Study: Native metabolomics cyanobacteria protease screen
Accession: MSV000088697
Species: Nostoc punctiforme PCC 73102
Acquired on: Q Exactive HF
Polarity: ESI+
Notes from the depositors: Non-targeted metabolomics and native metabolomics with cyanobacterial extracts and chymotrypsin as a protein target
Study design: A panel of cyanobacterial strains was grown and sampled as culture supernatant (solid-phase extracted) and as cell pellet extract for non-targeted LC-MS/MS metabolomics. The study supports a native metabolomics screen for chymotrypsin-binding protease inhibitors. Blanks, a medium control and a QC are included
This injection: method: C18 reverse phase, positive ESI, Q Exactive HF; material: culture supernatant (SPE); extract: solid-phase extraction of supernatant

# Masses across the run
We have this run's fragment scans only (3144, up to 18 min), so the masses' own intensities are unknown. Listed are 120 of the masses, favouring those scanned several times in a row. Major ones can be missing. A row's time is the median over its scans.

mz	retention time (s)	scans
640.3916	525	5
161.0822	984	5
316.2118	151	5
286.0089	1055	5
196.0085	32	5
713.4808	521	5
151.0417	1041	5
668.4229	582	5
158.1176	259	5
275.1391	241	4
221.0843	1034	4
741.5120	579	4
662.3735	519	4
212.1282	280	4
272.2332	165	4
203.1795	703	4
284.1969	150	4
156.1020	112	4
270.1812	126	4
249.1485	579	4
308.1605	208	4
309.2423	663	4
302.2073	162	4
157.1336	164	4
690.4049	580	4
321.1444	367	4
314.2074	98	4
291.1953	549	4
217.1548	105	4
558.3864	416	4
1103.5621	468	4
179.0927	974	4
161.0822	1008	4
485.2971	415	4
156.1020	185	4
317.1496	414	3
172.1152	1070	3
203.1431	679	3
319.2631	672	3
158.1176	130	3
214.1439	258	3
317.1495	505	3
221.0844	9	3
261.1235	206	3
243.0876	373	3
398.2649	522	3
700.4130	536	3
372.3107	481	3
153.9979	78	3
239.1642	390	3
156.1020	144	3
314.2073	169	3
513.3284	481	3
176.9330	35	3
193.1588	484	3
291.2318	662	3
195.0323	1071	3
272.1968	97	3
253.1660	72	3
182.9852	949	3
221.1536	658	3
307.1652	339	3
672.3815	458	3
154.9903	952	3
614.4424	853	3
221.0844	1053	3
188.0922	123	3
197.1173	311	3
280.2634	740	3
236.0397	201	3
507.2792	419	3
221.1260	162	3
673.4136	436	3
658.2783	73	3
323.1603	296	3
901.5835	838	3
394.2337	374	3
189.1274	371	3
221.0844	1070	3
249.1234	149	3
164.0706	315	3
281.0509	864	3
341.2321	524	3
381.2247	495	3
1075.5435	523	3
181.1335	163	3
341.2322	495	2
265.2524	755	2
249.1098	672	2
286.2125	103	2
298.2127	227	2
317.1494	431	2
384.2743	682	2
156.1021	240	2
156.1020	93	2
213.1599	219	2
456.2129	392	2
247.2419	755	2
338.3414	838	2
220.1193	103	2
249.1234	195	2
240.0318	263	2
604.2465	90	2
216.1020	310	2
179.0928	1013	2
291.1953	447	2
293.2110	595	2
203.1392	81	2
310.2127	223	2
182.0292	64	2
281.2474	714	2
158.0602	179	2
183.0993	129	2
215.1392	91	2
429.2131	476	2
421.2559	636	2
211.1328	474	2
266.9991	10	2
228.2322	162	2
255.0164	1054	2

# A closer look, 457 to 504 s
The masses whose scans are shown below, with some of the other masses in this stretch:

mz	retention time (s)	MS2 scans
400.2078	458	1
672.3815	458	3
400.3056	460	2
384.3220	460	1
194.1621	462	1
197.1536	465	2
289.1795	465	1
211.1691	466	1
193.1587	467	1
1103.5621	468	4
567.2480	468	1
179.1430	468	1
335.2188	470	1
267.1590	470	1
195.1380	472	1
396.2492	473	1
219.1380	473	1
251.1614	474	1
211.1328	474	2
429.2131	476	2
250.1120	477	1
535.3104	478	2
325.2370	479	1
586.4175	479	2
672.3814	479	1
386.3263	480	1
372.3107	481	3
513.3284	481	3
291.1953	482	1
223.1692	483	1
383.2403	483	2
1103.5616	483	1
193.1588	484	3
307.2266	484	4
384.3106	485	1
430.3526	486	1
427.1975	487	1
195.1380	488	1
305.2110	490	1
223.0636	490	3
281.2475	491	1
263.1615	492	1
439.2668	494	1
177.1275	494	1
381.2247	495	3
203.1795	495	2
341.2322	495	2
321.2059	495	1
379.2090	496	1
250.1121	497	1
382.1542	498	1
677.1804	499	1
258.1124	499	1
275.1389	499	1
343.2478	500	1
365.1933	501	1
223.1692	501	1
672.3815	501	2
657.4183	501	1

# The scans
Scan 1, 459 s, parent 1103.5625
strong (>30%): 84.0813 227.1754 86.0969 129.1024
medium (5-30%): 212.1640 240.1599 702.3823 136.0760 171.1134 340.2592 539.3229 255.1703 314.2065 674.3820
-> Low-mass fragments fit 171.1134 C8H15N2O2+, 136.0760 C8H10NO+, 129.1024 C6H13N2O+, 86.0969 C5H12N+, 84.0813 C5H10N+. Commonly read as 136.0760 (tyrosine immonium), 86.0969 (leucine or isoleucine immonium), 84.0813 (lysine or pipecolate immonium), though other structures fit. No formula scored well. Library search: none.

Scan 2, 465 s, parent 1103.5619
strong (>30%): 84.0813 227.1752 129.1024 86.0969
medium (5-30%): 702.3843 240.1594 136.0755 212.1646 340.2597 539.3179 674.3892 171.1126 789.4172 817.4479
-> Low-mass fragments fit 136.0755 C8H10NO+, 129.1024 C6H13N2O+, 86.0969 C5H12N+, 84.0813 C5H10N+. Commonly read as 136.0755 (tyrosine immonium), 86.0969 (leucine or isoleucine immonium), 84.0813 (lysine or pipecolate immonium), though other structures fit. No formula scored well. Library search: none.

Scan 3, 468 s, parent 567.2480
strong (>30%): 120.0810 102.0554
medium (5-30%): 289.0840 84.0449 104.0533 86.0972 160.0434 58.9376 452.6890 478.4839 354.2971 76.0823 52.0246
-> Low-mass fragments fit 120.0810 C8H10N+, 102.0554 C4H8NO2+, 84.0449 C4H6NO+. Commonly read as 120.0810 (phenylalanine immonium), though other structures fit. Ranked ion formulas (unconfirmed): C26H39N4O8S+, score 0.08. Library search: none.

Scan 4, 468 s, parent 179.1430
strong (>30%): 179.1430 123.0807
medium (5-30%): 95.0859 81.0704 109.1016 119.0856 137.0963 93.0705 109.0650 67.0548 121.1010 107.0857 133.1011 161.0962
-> Ion formula C12H19O+; adduct and structure open.
Annotated peaks:
67.0548 C5H7+
81.0704 C6H9+
93.0705 C7H9+
95.0859 C7H11+
107.0857 C8H11+
109.0650 C7H9O+
109.1016 C8H13+
119.0856 C9H11+
121.1010 C9H13+
123.0807 C8H11O+
133.1011 C10H13+
137.0963 C9H13O+
179.1430 C12H19O+ (precursor)

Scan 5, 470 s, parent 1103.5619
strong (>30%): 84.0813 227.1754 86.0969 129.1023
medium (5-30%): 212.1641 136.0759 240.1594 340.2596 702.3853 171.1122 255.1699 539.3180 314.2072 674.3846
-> Low-mass fragments fit 136.0759 C8H10NO+, 129.1023 C6H13N2O+, 86.0969 C5H12N+, 84.0813 C5H10N+. Commonly read as 136.0759 (tyrosine immonium), 86.0969 (leucine or isoleucine immonium), 84.0813 (lysine or pipecolate immonium), though other structures fit. No formula scored well. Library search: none.

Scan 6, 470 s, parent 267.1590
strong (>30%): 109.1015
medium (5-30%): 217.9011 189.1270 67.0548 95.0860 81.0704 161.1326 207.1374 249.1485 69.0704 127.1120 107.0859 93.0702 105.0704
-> Ion formula C15H23O4+; adduct and structure open.
Annotated peaks:
67.0548 C5H7+
69.0704 C5H9+
81.0704 C6H9+
93.0702 C7H9+
95.0860 C7H11+
105.0704 C8H9+
107.0859 C8H11+
109.1015 C8H13+
127.1120 C8H15O+
161.1326 C12H17+
189.1270 C13H17O+
249.1485 C15H21O3+

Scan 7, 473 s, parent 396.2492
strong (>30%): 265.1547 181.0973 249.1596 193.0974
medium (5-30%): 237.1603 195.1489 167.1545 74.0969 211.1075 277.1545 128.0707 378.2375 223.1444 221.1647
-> Ion formula probably C20H34N3O5+. Class: Carboxylic acids and derivatives.
Annotated peaks:
74.0969 C4H12N+
128.0707 C6H10NO2+
167.1545 C10H19N2+
181.0973 C9H13N2O2+
193.0974 C10H13N2O2+
195.1489 C11H19N2O+
211.1075 C10H15N2O3+
221.1647 C13H21N2O+
223.1444 C12H19N2O2+
237.1603 C13H21N2O2+
249.1596 C14H21N2O2+
265.1547 C14H21N2O3+
277.1545 C15H21N2O3+

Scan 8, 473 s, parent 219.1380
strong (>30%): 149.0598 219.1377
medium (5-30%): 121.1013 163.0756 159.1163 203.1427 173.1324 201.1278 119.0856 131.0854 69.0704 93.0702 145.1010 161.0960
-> Ion formula C14H19O2+; adduct and structure open.
Annotated peaks:
69.0704 C5H9+
93.0702 C7H9+
119.0856 C9H11+
121.1013 C9H13+
131.0854 C10H11+
145.1010 C11H13+
149.0598 C9H9O2+
159.1163 C12H15+
161.0960 C11H13O+
163.0756 C10H11O2+
173.1324 C13H17+
201.1278 C14H17O+
219.1377 C14H19O2+ (precursor)

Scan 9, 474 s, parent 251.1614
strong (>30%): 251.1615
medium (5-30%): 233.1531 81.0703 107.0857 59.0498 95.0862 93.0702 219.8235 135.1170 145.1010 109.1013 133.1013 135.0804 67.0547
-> Low-mass fragments fit 109.1013 C8H13+, 95.0862 C7H11+, 81.0703 C6H9+, 67.0547 C5H7+. No formula scored well. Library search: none.

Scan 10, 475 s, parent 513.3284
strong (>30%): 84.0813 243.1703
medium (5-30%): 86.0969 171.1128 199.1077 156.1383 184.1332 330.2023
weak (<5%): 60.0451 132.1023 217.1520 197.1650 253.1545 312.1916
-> Low-mass fragments fit 171.1128 C8H15N2O2+, 156.1383 C9H18NO+, 86.0969 C5H12N+, 84.0813 C5H10N+. Commonly read as 86.0969 (leucine or isoleucine immonium), 84.0813 (lysine or pipecolate immonium), though other structures fit. Ranked ion formulas (unconfirmed): C25H45N4O7+, score 0.31. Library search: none.

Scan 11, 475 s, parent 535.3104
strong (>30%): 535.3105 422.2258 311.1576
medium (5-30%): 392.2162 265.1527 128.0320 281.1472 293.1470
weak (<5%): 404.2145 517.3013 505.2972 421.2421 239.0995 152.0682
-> Ion formula probably C25H44N4NaO7+.
Annotated peaks:
128.0320 C3H7NNaO3+
265.1527 C12H22N2NaO3+
392.2162 C18H31N3NaO5+
517.3013 C25H42N4NaO6+
535.3105 C25H44N4NaO7+ (precursor)

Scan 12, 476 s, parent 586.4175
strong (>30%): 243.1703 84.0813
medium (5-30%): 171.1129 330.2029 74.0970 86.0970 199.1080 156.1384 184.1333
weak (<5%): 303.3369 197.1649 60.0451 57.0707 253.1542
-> Low-mass fragments fit 171.1129 C8H15N2O2+, 156.1384 C9H18NO+, 86.0970 C5H12N+, 84.0813 C5H10N+, 74.0970 C4H12N+. Commonly read as 86.0970 (leucine or isoleucine immonium), 84.0813 (lysine or pipecolate immonium), though other structures fit. Ranked ion formulas (unconfirmed): C29H56N5O7+, score 0.12. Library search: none.

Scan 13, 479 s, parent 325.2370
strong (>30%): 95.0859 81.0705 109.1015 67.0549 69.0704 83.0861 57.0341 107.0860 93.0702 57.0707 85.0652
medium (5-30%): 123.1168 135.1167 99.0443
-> Ion formula C19H33O4+; adduct and structure open.
Annotated peaks:
57.0341 C3H5O+
57.0707 C4H9+
67.0549 C5H7+
69.0704 C5H9+
81.0705 C6H9+
83.0861 C6H11+
85.0652 C5H9O+
93.0702 C7H9+
95.0859 C7H11+
99.0443 C5H7O2+
107.0860 C8H11+
109.1015 C8H13+
123.1168 C9H15+
135.1167 C10H15+

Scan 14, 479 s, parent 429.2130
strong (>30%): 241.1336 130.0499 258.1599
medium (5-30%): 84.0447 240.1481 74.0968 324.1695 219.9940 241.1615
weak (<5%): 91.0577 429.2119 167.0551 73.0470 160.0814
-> Low-mass fragments fit 130.0499 C5H8NO3+, 84.0447 C4H6NO+, 74.0968 C4H12N+. No formula scored well. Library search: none.

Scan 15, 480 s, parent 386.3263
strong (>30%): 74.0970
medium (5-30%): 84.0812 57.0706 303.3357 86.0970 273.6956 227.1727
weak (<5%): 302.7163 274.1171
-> Ion formula C22H44NO4+; adduct and structure open.
Annotated peaks:
57.0706 C4H9+
74.0970 C4H12N+
84.0812 C5H10N+
86.0970 C5H12N+

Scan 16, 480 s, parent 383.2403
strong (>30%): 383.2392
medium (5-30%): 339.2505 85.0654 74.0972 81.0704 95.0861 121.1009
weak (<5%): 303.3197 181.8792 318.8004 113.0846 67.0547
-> Losses from the precursor: CO2 to 339.2505. Low-mass fragments fit 95.0861 C7H11+, 85.0654 C5H9O+, 81.0704 C6H9+, 67.0547 C5H7+. No formula scored well. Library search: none.

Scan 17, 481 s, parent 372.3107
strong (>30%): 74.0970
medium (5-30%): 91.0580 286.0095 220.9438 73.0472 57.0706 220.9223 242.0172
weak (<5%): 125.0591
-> Ion formula C21H42NO4+; adduct and structure open.
Annotated peaks:
57.0706 C4H9+
74.0970 C4H12N+
125.0591 C7H9O2+

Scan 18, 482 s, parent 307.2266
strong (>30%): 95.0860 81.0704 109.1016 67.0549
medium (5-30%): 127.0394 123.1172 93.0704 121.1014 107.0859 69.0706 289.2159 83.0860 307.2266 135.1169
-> Ion formula C19H31O3+; adduct and structure open.
Annotated peaks:
67.0549 C5H7+
69.0706 C5H9+
81.0704 C6H9+
83.0860 C6H11+
93.0704 C7H9+
95.0860 C7H11+
107.0859 C8H11+
109.1016 C8H13+
121.1014 C9H13+
123.1172 C9H15+
127.0394 C6H7O3+
135.1169 C10H15+
289.2159 C19H29O2+
307.2266 C19H31O3+ (precursor)

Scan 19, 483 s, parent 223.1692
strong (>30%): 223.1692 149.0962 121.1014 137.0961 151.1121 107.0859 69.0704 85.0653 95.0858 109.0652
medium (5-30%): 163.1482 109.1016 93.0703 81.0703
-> Likely formula C14H22O2 ([M+H]+, ion C14H23O2+).
Annotated peaks:
69.0704 C5H9+
81.0703 C6H9+
85.0653 C5H9O+
93.0703 C7H9+
95.0858 C7H11+
107.0859 C8H11+
109.0652 C7H9O+
109.1016 C8H13+
121.1014 C9H13+
137.0961 C9H13O+
149.0962 C10H13O+
151.1121 C10H15O+
163.1482 C12H19+
223.1692 C14H23O2+ (precursor)

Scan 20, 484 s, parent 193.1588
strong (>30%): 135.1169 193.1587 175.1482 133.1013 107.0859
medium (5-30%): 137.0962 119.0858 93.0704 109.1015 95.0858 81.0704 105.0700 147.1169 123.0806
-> Likely formula C13H20O ([M+H]+, ion C13H21O+).
Annotated peaks:
81.0704 C6H9+
93.0704 C7H9+
95.0858 C7H11+
105.0700 C8H9+
107.0859 C8H11+
109.1015 C8H13+
119.0858 C9H11+
123.0806 C8H11O+
133.1013 C10H13+
135.1169 C10H15+
137.0962 C9H13O+
147.1169 C11H15+
175.1482 C13H19+
193.1587 C13H21O+ (precursor)
Possible structures for C13H20O [M+H]+ (probability):
0.10 Ionone, CC(=O)C=CC1C(C)=CCCC1(C)C
0.05 1-(3-methyl-6-prop-1-en-2-ylcyclohex-2-en-1-yl)propan-2-one, C=C(C)C1CCC(C)=CC1CC(C)=O
0.04 pseudoionone, CC(=O)C=CC=C(C)CCC=C(C)C
0.81 something else

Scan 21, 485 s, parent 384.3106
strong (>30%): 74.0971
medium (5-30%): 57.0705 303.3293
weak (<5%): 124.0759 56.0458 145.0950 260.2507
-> Ion formula probably C22H42NO4+.
Annotated peaks:
57.0705 C4H9+
74.0971 C4H12N+

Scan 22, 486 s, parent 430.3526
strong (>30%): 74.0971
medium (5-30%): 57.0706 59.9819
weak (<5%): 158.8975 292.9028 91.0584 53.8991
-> Ion formula probably C24H48NO5+.
Annotated peaks:
57.0706 C4H9+
74.0971 C4H12N+

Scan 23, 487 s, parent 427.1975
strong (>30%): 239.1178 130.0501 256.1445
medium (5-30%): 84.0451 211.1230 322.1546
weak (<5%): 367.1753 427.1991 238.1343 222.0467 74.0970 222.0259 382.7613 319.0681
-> Ion formula probably C22H27N4O5+.
Annotated peaks:
84.0451 C4H6NO+
130.0501 C5H8NO3+
211.1230 C14H15N2+
239.1178 C15H15N2O+
256.1445 C15H18N3O+
427.1991 C22H27N4O5+ (precursor)

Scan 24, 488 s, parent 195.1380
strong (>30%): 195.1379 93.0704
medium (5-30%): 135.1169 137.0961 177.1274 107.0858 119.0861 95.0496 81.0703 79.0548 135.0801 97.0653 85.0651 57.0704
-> Ion formula C12H19O2+; adduct and structure open.
Annotated peaks:
57.0704 C4H9+
79.0548 C6H7+
81.0703 C6H9+
85.0651 C5H9O+
93.0704 C7H9+
95.0496 C6H7O+
97.0653 C6H9O+
107.0858 C8H11+
119.0861 C9H11+
135.0801 C9H11O+
135.1169 C10H15+
137.0961 C9H13O+
177.1274 C12H17O+
195.1379 C12H19O2+ (precursor)

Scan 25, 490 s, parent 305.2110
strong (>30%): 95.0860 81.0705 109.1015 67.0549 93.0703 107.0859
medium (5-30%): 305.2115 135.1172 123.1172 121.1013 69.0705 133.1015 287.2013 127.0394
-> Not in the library, but it fragments like FA 18:4 offset by +27.9949 = +CO. Ion C19H29O3+, neutral C19H28O3. Treat the relationship as a lead only.
Annotated peaks:
67.0549 C5H7+
69.0705 C5H9+
81.0705 C6H9+
93.0703 C7H9+
95.0860 C7H11+
107.0859 C8H11+
109.1015 C8H13+
121.1013 C9H13+
123.1172 C9H15+
133.1015 C10H13+
135.1172 C10H15+
287.2013 C19H27O2+
305.2115 C19H29O3+ (precursor)

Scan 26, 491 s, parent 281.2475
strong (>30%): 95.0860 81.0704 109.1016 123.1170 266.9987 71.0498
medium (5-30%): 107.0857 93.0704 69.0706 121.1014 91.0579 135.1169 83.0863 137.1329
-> Ion formula C18H33O2+; adduct and structure open.
Annotated peaks:
69.0706 C5H9+
71.0498 C4H7O+
81.0704 C6H9+
83.0863 C6H11+
93.0704 C7H9+
95.0860 C7H11+
107.0857 C8H11+
109.1016 C8H13+
121.1014 C9H13+
123.1170 C9H15+
135.1169 C10H15+
137.1329 C10H17+

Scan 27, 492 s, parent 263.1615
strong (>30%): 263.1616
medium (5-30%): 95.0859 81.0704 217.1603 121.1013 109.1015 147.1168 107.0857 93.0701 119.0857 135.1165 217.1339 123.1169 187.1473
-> Ion formula probably C14H24NaO3+. The call may need more than this one scan.
Annotated peaks:
81.0704 C6H9+
93.0701 C7H9+
95.0859 C7H11+
107.0857 C8H11+
109.1015 C8H13+
119.0857 C9H11+
121.1013 C9H13+
123.1169 C9H15+
135.1165 C10H15+
147.1168 C11H15+
263.1616 C14H24NaO3+ (precursor)

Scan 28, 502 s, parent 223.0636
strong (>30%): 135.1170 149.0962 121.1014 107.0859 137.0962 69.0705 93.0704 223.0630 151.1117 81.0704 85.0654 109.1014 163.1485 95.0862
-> Low-mass fragments fit 107.0859 C8H11+, 95.0862 C7H11+, 93.0704 C7H9+, 85.0654 C5H9O+, 81.0704 C6H9+, 69.0705 C5H9+. No formula scored well. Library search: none.

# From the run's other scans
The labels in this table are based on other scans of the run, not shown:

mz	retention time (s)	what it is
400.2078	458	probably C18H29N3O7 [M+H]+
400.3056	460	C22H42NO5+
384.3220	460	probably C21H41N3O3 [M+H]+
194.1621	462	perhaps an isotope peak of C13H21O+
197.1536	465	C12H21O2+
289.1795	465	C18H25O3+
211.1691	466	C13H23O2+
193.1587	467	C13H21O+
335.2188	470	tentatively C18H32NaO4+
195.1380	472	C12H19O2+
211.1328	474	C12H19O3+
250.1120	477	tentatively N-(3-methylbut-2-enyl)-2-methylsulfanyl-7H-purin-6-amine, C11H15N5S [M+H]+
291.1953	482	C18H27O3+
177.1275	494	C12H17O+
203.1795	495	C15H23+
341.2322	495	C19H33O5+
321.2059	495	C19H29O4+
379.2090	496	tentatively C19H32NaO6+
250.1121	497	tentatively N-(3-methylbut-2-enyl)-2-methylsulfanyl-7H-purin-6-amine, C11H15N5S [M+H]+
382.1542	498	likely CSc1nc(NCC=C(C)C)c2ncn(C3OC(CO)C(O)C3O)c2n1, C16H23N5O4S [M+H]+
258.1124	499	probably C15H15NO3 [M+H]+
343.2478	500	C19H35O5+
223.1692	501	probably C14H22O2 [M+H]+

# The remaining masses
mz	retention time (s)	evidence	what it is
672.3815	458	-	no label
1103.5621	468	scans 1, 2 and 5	no label
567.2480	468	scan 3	no label
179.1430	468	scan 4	C12H19O+
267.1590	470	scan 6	C15H23O4+
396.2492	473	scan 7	tentatively C20H34N3O5+
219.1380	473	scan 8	C14H19O2+
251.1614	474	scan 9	no label
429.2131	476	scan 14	no label
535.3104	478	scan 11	tentatively C25H44N4NaO7+
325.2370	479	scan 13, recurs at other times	C19H33O4+ (perhaps background, or a peak's tail)
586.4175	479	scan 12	no label
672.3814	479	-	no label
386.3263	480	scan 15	C22H44NO4+
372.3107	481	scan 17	C21H42NO4+
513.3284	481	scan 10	no label
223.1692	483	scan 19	probably C14H22O2 [M+H]+
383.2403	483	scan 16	no label
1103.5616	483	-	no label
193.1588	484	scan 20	probably C13H20O [M+H]+
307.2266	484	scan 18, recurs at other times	C19H31O3+ (perhaps background, or a peak's tail)
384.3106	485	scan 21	tentatively C22H42NO4+
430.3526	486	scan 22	tentatively C24H48NO5+
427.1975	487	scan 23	tentatively C22H27N4O5+
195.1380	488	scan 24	C12H19O2+
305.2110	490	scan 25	C19H29O3+
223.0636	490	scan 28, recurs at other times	no label (perhaps background, or a peak's tail)
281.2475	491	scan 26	C18H33O2+
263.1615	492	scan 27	tentatively C14H24NaO3+
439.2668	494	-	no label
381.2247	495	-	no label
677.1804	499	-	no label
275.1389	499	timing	probably [M+NH4]+ of the molecule that gives 258.1124 (C15H15NO3)
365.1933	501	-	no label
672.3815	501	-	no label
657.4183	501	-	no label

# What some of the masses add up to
- At 499 s, 2 masses probably come from one molecule, C15H15NO3: 258.1124 [M+H]+ and 275.1389 [M+NH4]+.